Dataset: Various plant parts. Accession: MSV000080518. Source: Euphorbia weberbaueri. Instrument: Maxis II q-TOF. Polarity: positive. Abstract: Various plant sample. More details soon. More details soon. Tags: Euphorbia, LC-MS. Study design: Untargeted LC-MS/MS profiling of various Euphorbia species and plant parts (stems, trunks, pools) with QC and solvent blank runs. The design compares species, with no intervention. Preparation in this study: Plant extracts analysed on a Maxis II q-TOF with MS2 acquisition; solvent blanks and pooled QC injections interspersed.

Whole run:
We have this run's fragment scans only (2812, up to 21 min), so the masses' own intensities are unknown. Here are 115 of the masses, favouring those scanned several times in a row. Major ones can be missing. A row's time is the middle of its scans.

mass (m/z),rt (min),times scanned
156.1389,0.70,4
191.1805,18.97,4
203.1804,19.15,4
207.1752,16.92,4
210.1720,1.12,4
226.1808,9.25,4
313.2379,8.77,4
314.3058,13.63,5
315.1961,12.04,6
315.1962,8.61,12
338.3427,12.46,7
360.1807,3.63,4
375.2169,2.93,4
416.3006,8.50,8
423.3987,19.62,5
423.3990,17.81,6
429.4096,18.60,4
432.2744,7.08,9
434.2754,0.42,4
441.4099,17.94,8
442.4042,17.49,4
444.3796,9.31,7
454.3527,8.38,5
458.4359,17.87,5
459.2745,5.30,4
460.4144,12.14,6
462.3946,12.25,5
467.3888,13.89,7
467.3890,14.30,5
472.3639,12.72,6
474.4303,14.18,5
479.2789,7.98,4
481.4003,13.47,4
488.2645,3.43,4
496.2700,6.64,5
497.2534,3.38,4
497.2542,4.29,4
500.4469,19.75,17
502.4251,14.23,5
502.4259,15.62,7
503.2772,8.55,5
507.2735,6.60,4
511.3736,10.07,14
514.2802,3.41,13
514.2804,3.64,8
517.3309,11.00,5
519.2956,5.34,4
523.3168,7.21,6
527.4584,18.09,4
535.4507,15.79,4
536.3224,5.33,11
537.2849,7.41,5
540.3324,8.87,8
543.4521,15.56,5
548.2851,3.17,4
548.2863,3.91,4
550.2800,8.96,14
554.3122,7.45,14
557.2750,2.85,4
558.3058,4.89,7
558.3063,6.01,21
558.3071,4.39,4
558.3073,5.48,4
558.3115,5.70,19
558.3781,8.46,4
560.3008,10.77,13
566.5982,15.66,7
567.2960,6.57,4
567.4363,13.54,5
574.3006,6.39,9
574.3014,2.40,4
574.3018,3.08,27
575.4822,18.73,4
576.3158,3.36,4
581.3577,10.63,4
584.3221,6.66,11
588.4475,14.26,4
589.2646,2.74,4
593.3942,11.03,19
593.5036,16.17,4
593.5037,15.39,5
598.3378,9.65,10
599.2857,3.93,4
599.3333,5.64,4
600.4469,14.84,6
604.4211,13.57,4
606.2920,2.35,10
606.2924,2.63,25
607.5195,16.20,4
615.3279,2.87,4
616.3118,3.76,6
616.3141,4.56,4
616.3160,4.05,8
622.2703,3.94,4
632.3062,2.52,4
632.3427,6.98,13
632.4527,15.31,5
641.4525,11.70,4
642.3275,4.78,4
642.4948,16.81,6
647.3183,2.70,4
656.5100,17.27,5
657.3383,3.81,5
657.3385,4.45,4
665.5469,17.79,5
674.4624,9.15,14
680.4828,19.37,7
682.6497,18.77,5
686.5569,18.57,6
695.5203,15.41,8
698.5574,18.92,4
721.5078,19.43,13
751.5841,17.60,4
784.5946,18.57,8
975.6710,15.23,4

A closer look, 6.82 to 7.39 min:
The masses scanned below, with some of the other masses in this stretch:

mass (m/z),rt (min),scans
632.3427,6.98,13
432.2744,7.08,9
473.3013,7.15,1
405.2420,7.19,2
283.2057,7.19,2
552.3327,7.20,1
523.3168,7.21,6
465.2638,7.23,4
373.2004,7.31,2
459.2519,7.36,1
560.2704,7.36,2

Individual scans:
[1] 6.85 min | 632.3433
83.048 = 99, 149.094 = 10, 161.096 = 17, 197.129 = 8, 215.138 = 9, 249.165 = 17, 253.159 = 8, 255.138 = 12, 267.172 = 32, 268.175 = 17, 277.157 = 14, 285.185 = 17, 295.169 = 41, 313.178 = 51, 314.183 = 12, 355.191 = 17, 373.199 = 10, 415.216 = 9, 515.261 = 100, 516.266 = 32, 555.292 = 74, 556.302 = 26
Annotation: Tentatively CC=C(C)C(=O)OC1C(C)C(=O)C23CC(C)C(OC(C)=O)C2(C=C(C)C(OC(C)=O)C(OC(=O)C(C)=CC)C2C1C2(C)C)O3 or a related isomer (C34H46O10, [M+NH4]+). Class: Prenol lipids.
Annotated peaks: 83.048 = C5H7O+; 149.094 = C10H13O+; 161.096 = C11H13O+; 249.165 = C19H21+; 253.159 = C18H21O+; 255.138 = C17H19O2+; 267.172 = C19H23O+; 268.175 = C11H26NO6+; 277.157 = C20H21O+; 285.185 = C19H25O2+; 295.169 = C20H23O2+; 313.178 = C20H25O3+; 355.191 = C22H27O4+; 373.199 = C22H29O5+; 515.261 = C29H39O8+; 555.292 = C32H43O8+ (loss of C2H7NO2)

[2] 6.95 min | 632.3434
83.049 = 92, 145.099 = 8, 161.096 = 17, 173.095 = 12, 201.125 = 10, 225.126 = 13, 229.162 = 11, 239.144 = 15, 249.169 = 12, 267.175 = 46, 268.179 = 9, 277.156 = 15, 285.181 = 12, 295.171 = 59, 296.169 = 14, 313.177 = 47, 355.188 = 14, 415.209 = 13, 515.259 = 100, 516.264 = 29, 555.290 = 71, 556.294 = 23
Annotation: Tentatively CC=C(C)C(=O)OC1C(C)C(=O)C23CC(C)C(OC(C)=O)C2(C=C(C)C(OC(C)=O)C(OC(=O)C(C)=CC)C2C1C2(C)C)O3 or a related isomer (C34H46O10, [M+NH4]+). Class: Prenol lipids.
Annotated peaks: 83.049 = C5H7O+; 145.099 = C11H13+; 161.096 = C11H13O+; 173.095 = C12H13O+; 201.125 = C14H17O+; 225.126 = C16H17O+; 239.144 = C17H19O+; 249.169 = C12H25O5+; 267.175 = C19H23O+; 277.156 = C20H21O+; 285.181 = C19H25O2+; 295.171 = C20H23O2+; 296.169 = C12H26NO7+; 313.177 = C20H25O3+; 355.188 = C22H27O4+; 415.209 = C24H31O6+; 515.259 = C29H39O8+; 555.290 = C32H43O8+ (loss of C2H7NO2)

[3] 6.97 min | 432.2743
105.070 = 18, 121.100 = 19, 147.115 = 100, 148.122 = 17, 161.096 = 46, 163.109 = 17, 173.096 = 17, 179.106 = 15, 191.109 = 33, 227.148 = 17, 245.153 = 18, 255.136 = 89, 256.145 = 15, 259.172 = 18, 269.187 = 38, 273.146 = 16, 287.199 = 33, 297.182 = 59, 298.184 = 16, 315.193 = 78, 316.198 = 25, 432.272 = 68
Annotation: Tentative composition C25H38NO5+.
Annotated peaks: 105.070 = C8H9+; 121.100 = C9H13+; 147.115 = C11H15+; 161.096 = C11H13O+; 173.096 = C12H13O+; 179.106 = C11H15O2+; 245.153 = C16H21O2+; 255.136 = C17H19O2+; 269.187 = C19H25O+; 273.146 = C17H21O3+; 287.199 = C19H27O2+; 297.182 = C20H25O2+; 315.193 = C20H27O3+; 432.272 = C25H38NO5+ (precursor)

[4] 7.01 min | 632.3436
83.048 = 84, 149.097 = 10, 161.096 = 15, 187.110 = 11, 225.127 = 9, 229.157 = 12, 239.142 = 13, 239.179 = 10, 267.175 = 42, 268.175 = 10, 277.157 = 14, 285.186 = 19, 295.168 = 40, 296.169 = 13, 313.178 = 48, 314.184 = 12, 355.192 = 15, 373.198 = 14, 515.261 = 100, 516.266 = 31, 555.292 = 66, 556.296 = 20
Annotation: Tentatively CC=C(C)C(=O)OC1C(C)C(=O)C23CC(C)C(OC(C)=O)C2(C=C(C)C(OC(C)=O)C(OC(=O)C(C)=CC)C2C1C2(C)C)O3 or a related isomer (C34H46O10, [M+NH4]+). Class: Prenol lipids.
Annotated peaks: 83.048 = C5H7O+; 149.097 = C10H13O+; 161.096 = C11H13O+; 187.110 = C13H15O+; 225.127 = C16H17O+; 229.157 = C16H21O+; 239.142 = C17H19O+; 239.179 = C18H23+; 267.175 = C19H23O+; 268.175 = C11H26NO6+; 277.157 = C20H21O+; 285.186 = C19H25O2+; 295.168 = C20H23O2+; 313.178 = C20H25O3+; 314.184 = C12H28NO8+; 373.198 = C22H29O5+; 515.261 = C29H39O8+; 555.292 = C32H43O8+ (loss of C2H7NO2)

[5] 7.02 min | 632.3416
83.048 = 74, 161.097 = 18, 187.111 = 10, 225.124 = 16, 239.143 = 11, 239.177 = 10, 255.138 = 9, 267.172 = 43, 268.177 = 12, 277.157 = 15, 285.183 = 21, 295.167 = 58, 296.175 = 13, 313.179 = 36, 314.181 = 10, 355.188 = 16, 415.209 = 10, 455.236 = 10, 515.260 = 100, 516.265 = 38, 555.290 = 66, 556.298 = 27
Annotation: Tentatively CC=C(C)C(=O)OC1C(C)C(=O)C23CC(C)C(OC(C)=O)C2(C=C(C)C(OC(C)=O)C(OC(=O)C(C)=CC)C2C1C2(C)C)O3 or a related isomer (C34H46O10, [M+NH4]+). Class: Prenol lipids.
Annotated peaks: 83.048 = C5H7O+; 161.097 = C11H13O+; 187.111 = C13H15O+; 225.124 = C16H17O+; 239.143 = C17H19O+; 239.177 = C18H23+; 255.138 = C17H19O2+; 267.172 = C19H23O+; 277.157 = C20H21O+; 285.183 = C19H25O2+; 295.167 = C20H23O2+; 313.179 = C20H25O3+; 355.188 = C22H27O4+; 415.209 = C24H31O6+; 515.260 = C29H39O8+; 555.290 = C32H43O8+ (loss of C2H7NO2)

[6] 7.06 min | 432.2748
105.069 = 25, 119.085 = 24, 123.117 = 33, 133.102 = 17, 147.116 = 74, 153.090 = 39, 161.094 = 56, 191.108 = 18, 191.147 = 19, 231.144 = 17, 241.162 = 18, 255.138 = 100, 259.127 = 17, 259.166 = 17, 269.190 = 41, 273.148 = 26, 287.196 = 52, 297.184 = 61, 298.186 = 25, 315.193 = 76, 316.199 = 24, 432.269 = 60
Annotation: Tentative composition C25H38NO5+.
Annotated peaks: 105.069 = C8H9+; 119.085 = C9H11+; 123.117 = C9H15+; 133.102 = C10H13+; 147.116 = C11H15+; 153.090 = C9H13O2+; 161.094 = C11H13O+; 191.108 = C12H15O2+; 255.138 = C17H19O2+; 259.166 = C17H23O2+; 269.190 = C19H25O+; 273.148 = C17H21O3+; 297.184 = C20H25O2+; 315.193 = C20H27O3+; 432.269 = C25H38NO5+ (precursor)

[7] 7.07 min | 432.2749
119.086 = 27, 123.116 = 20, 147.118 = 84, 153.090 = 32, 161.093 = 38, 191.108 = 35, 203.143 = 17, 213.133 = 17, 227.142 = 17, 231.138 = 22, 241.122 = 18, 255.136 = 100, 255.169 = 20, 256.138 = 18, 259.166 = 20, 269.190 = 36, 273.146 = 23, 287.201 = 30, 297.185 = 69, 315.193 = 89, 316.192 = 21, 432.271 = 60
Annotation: Tentative composition C25H38NO5+.
Annotated peaks: 119.086 = C9H11+; 123.116 = C9H15+; 147.118 = C11H15+; 153.090 = C9H13O2+; 191.108 = C12H15O2+; 203.143 = C14H19O+; 227.142 = C16H19O+; 231.138 = C15H19O2+; 241.122 = C16H17O2+; 255.136 = C17H19O2+; 259.166 = C17H23O2+; 269.190 = C19H25O+; 273.146 = C17H21O3+; 287.201 = C19H27O2+; 297.185 = C20H25O2+; 315.193 = C20H27O3+; 316.192 = C19H26NO3+; 432.271 = C25H38NO5+ (precursor)

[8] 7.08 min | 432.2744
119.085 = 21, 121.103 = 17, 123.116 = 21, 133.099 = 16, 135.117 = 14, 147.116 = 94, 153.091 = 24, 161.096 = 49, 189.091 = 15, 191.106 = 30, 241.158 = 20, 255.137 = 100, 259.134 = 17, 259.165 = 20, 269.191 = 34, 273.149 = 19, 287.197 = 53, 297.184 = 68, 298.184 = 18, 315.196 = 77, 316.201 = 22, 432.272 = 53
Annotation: Tentative composition C25H38NO5+.
Annotated peaks: 119.085 = C9H11+; 121.103 = C9H13+; 123.116 = C9H15+; 133.099 = C10H13+; 135.117 = C10H15+; 147.116 = C11H15+; 153.091 = C9H13O2+; 161.096 = C11H13O+; 189.091 = C12H13O2+; 191.106 = C12H15O2+; 241.158 = C17H21O+; 255.137 = C17H19O2+; 259.134 = C16H19O3+; 269.191 = C19H25O+; 273.149 = C17H21O3+; 287.197 = C19H27O2+; 297.184 = C20H25O2+; 315.196 = C20H27O3+; 432.272 = C25H38NO5+ (precursor)

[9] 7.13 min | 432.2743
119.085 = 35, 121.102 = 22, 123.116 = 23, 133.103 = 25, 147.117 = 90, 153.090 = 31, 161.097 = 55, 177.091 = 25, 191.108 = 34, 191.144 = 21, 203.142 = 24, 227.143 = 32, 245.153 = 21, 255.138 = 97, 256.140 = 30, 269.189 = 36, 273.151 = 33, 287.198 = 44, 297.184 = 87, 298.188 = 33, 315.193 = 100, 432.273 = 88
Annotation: Tentative composition C25H38NO5+.
Annotated peaks: 119.085 = C9H11+; 121.102 = C9H13+; 123.116 = C9H15+; 147.117 = C11H15+; 153.090 = C9H13O2+; 161.097 = C11H13O+; 177.091 = C11H13O2+; 191.108 = C12H15O2+; 191.144 = C13H19O+; 203.142 = C14H19O+; 227.143 = C16H19O+; 245.153 = C16H21O2+; 255.138 = C17H19O2+; 269.189 = C19H25O+; 273.151 = C17H21O3+; 287.198 = C19H27O2+; 297.184 = C20H25O2+; 315.193 = C20H27O3+; 432.273 = C25H38NO5+ (precursor)

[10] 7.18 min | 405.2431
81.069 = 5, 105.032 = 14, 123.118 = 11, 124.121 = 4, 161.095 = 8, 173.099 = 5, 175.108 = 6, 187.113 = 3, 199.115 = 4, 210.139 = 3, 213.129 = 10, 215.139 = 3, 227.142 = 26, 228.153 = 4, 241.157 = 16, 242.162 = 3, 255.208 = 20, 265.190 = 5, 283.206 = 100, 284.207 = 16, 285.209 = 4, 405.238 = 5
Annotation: Tentative composition C27H33O3+.
Annotated peaks: 81.069 = C6H9+; 105.032 = C7H5O+; 123.118 = C9H15+; 161.095 = C11H13O+; 213.129 = C15H17O+; 227.142 = C16H19O+; 241.157 = C17H21O+; 255.208 = C19H27+; 283.206 = C20H27O+; 405.238 = C27H33O3+ (precursor)

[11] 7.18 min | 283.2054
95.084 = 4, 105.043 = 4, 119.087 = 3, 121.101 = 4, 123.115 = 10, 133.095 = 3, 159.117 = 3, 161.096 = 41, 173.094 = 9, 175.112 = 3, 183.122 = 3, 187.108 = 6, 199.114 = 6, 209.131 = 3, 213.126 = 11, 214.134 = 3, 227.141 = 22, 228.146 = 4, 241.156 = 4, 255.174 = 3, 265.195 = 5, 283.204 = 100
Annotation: Ion formula C20H27O+; adduct and structure open.
Annotated peaks: 95.084 = C7H11+; 119.087 = C9H11+; 121.101 = C9H13+; 123.115 = C9H15+; 159.117 = C12H15+; 161.096 = C11H13O+; 173.094 = C12H13O+; 175.112 = C12H15O+; 199.114 = C14H15O+ (loss of C6H12); 209.131 = C16H17+ (loss of C4H10O); 213.126 = C15H17O+ (loss of C5H10); 227.141 = C16H19O+ (loss of C4H8); 241.156 = C17H21O+ (loss of C3H6); 255.174 = C18H23O+ (loss of C2H4); 265.195 = C20H25+ (loss of H2O); 283.204 = C20H27O+ (precursor)

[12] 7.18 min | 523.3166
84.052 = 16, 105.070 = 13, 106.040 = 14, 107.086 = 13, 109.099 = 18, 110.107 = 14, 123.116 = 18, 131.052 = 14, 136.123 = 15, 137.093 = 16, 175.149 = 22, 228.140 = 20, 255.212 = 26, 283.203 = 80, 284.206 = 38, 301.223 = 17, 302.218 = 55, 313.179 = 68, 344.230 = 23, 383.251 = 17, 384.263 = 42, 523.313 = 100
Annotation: Small ions: 107.086 C8H11+. No formula scored well. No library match.

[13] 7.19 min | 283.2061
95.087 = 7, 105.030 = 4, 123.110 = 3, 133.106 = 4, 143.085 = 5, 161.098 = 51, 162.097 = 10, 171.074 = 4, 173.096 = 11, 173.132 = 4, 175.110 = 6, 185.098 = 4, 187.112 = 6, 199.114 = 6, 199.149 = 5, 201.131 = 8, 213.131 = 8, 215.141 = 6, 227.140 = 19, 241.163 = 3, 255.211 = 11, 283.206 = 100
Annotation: Tentative composition C20H27O+.

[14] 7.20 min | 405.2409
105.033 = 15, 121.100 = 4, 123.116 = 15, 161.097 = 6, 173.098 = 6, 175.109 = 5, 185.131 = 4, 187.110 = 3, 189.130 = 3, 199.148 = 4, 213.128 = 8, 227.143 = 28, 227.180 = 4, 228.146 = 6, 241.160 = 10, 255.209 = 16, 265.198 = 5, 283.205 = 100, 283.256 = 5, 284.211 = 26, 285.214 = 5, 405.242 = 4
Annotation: Tentative composition C27H33O3+.
Annotated peaks: 105.033 = C7H5O+; 121.100 = C9H13+; 123.116 = C9H15+; 161.097 = C11H13O+; 213.128 = C15H17O+; 227.143 = C16H19O+; 241.160 = C17H21O+; 255.209 = C19H27+; 265.198 = C20H25+; 283.205 = C20H27O+; 405.242 = C27H33O3+ (precursor)

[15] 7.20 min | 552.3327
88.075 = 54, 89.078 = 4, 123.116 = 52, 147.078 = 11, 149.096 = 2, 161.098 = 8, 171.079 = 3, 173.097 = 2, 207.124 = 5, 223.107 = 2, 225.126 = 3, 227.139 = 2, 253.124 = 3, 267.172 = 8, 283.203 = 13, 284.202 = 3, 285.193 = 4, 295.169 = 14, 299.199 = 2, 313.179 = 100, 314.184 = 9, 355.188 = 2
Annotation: Small ions: 88.075 C4H10NO+. Candidate ion formulas, none certain: C33H46NO6+, score 0.17. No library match.

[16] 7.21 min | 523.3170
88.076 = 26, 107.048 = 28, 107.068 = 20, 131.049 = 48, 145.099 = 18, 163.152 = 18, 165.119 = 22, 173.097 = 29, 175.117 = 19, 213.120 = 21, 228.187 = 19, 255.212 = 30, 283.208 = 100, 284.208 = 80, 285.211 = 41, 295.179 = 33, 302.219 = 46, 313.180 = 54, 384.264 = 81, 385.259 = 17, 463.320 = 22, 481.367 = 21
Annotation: Small ions: 88.076 C4H10NO+. No formula scored well. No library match.

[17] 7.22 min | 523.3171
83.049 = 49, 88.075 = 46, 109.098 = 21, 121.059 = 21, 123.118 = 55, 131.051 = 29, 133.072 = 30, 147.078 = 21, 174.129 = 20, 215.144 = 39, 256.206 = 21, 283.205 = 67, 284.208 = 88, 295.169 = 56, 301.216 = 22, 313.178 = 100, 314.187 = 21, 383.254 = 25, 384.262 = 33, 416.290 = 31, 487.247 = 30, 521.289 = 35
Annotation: Small ions: 123.118 C9H15+, 88.075 C4H10NO+. No formula scored well. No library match.

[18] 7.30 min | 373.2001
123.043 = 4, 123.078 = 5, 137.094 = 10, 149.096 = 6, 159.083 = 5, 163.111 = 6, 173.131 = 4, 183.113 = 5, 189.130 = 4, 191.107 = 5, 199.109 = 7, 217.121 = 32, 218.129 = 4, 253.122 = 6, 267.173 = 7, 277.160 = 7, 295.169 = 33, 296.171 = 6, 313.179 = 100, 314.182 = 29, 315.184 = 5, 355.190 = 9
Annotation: Ion C22H29O5+, likely [M+H]+ of C22H28O5; structure open.
Annotated peaks: 123.043 = C7H7O2+; 123.078 = C8H11O+; 149.096 = C10H13O+; 163.111 = C11H15O+; 191.107 = C12H15O2+; 217.121 = C14H17O2+; 253.122 = C17H17O2+; 267.173 = C19H23O+; 277.160 = C20H21O+; 295.169 = C20H23O2+ (loss of C2H6O3); 313.179 = C20H25O3+ (loss of C2H4O2); 355.190 = C22H27O4+ (loss of H2O)

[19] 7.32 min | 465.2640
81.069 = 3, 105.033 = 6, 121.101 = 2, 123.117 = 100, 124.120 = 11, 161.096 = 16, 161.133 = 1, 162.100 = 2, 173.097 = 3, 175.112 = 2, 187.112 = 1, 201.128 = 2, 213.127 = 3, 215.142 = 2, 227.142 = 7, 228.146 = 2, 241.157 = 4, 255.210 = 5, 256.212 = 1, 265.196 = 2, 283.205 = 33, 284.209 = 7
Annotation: Tentative composition C29H37O5+. This scan alone may not settle the call.
Annotated peaks: 105.033 = C7H5O+; 123.117 = C9H15+; 161.096 = C11H13O+; 227.142 = C16H19O+; 255.210 = C19H27+; 283.205 = C20H27O+

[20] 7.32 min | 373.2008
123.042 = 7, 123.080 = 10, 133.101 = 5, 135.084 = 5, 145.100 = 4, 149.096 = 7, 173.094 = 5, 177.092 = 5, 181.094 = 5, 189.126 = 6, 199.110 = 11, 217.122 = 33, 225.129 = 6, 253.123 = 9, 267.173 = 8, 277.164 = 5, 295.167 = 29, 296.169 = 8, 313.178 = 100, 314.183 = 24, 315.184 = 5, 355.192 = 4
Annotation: Ion C22H29O5+, likely [M+H]+ of C22H28O5; structure open.
Annotated peaks: 123.042 = C7H7O2+; 123.080 = C8H11O+; 133.101 = C10H13+; 145.100 = C11H13+; 149.096 = C10H13O+; 173.094 = C12H13O+; 177.092 = C11H13O2+; 189.126 = C13H17O+; 199.110 = C14H15O+; 217.122 = C14H17O2+; 225.129 = C16H17O+; 253.123 = C17H17O2+; 267.173 = C19H23O+; 295.167 = C20H23O2+ (loss of C2H6O3); 313.178 = C20H25O3+ (loss of C2H4O2)

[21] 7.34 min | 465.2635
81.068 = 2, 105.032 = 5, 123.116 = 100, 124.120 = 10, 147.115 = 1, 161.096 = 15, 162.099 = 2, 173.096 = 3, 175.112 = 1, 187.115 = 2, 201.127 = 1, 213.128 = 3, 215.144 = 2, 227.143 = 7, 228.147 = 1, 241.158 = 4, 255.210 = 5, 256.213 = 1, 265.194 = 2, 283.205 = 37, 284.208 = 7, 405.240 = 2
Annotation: Tentative composition C29H37O5+. This scan alone may not settle the call.
Annotated peaks: 105.032 = C7H5O+; 123.116 = C9H15+; 161.096 = C11H13O+; 227.143 = C16H19O+; 255.210 = C19H27+; 283.205 = C20H27O+

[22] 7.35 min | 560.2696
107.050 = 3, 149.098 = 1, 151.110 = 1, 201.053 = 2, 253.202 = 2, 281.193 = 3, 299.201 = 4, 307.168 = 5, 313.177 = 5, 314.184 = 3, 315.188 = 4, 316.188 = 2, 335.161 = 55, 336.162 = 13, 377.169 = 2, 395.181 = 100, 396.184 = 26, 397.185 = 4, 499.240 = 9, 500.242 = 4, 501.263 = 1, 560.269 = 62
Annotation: Candidate ion formulas, none certain: C30H42NO7S+, score 0.09. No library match.

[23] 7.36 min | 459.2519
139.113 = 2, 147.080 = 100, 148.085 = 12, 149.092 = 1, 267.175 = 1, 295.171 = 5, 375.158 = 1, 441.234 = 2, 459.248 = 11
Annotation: Candidate ion formulas, none certain: C22H39N2O6S+, score 0.12. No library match.

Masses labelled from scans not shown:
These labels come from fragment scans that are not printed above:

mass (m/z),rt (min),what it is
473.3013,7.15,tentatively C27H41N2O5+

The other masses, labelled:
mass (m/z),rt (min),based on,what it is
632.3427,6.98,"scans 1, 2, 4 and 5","tentatively CC=C(C)C(=O)OC1C(C)C(=O)C23CC(C)C(OC(C)=O)C2(C=C(C)C(OC(C)=O)C(OC(=O)C(C)=CC)C2C1C2(C)C)O3 or an isomer, C34H46O10 [M+NH4]+"
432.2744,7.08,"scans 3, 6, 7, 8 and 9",tentatively C25H38NO5+
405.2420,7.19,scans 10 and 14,tentatively C27H33O3+
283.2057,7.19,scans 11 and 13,C20H27O+
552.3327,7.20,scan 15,no label
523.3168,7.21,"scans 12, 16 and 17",no label
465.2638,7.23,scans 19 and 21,tentatively C29H37O5+
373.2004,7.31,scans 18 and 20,probably C22H28O5 [M+H]+
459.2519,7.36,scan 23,no label
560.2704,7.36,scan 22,no label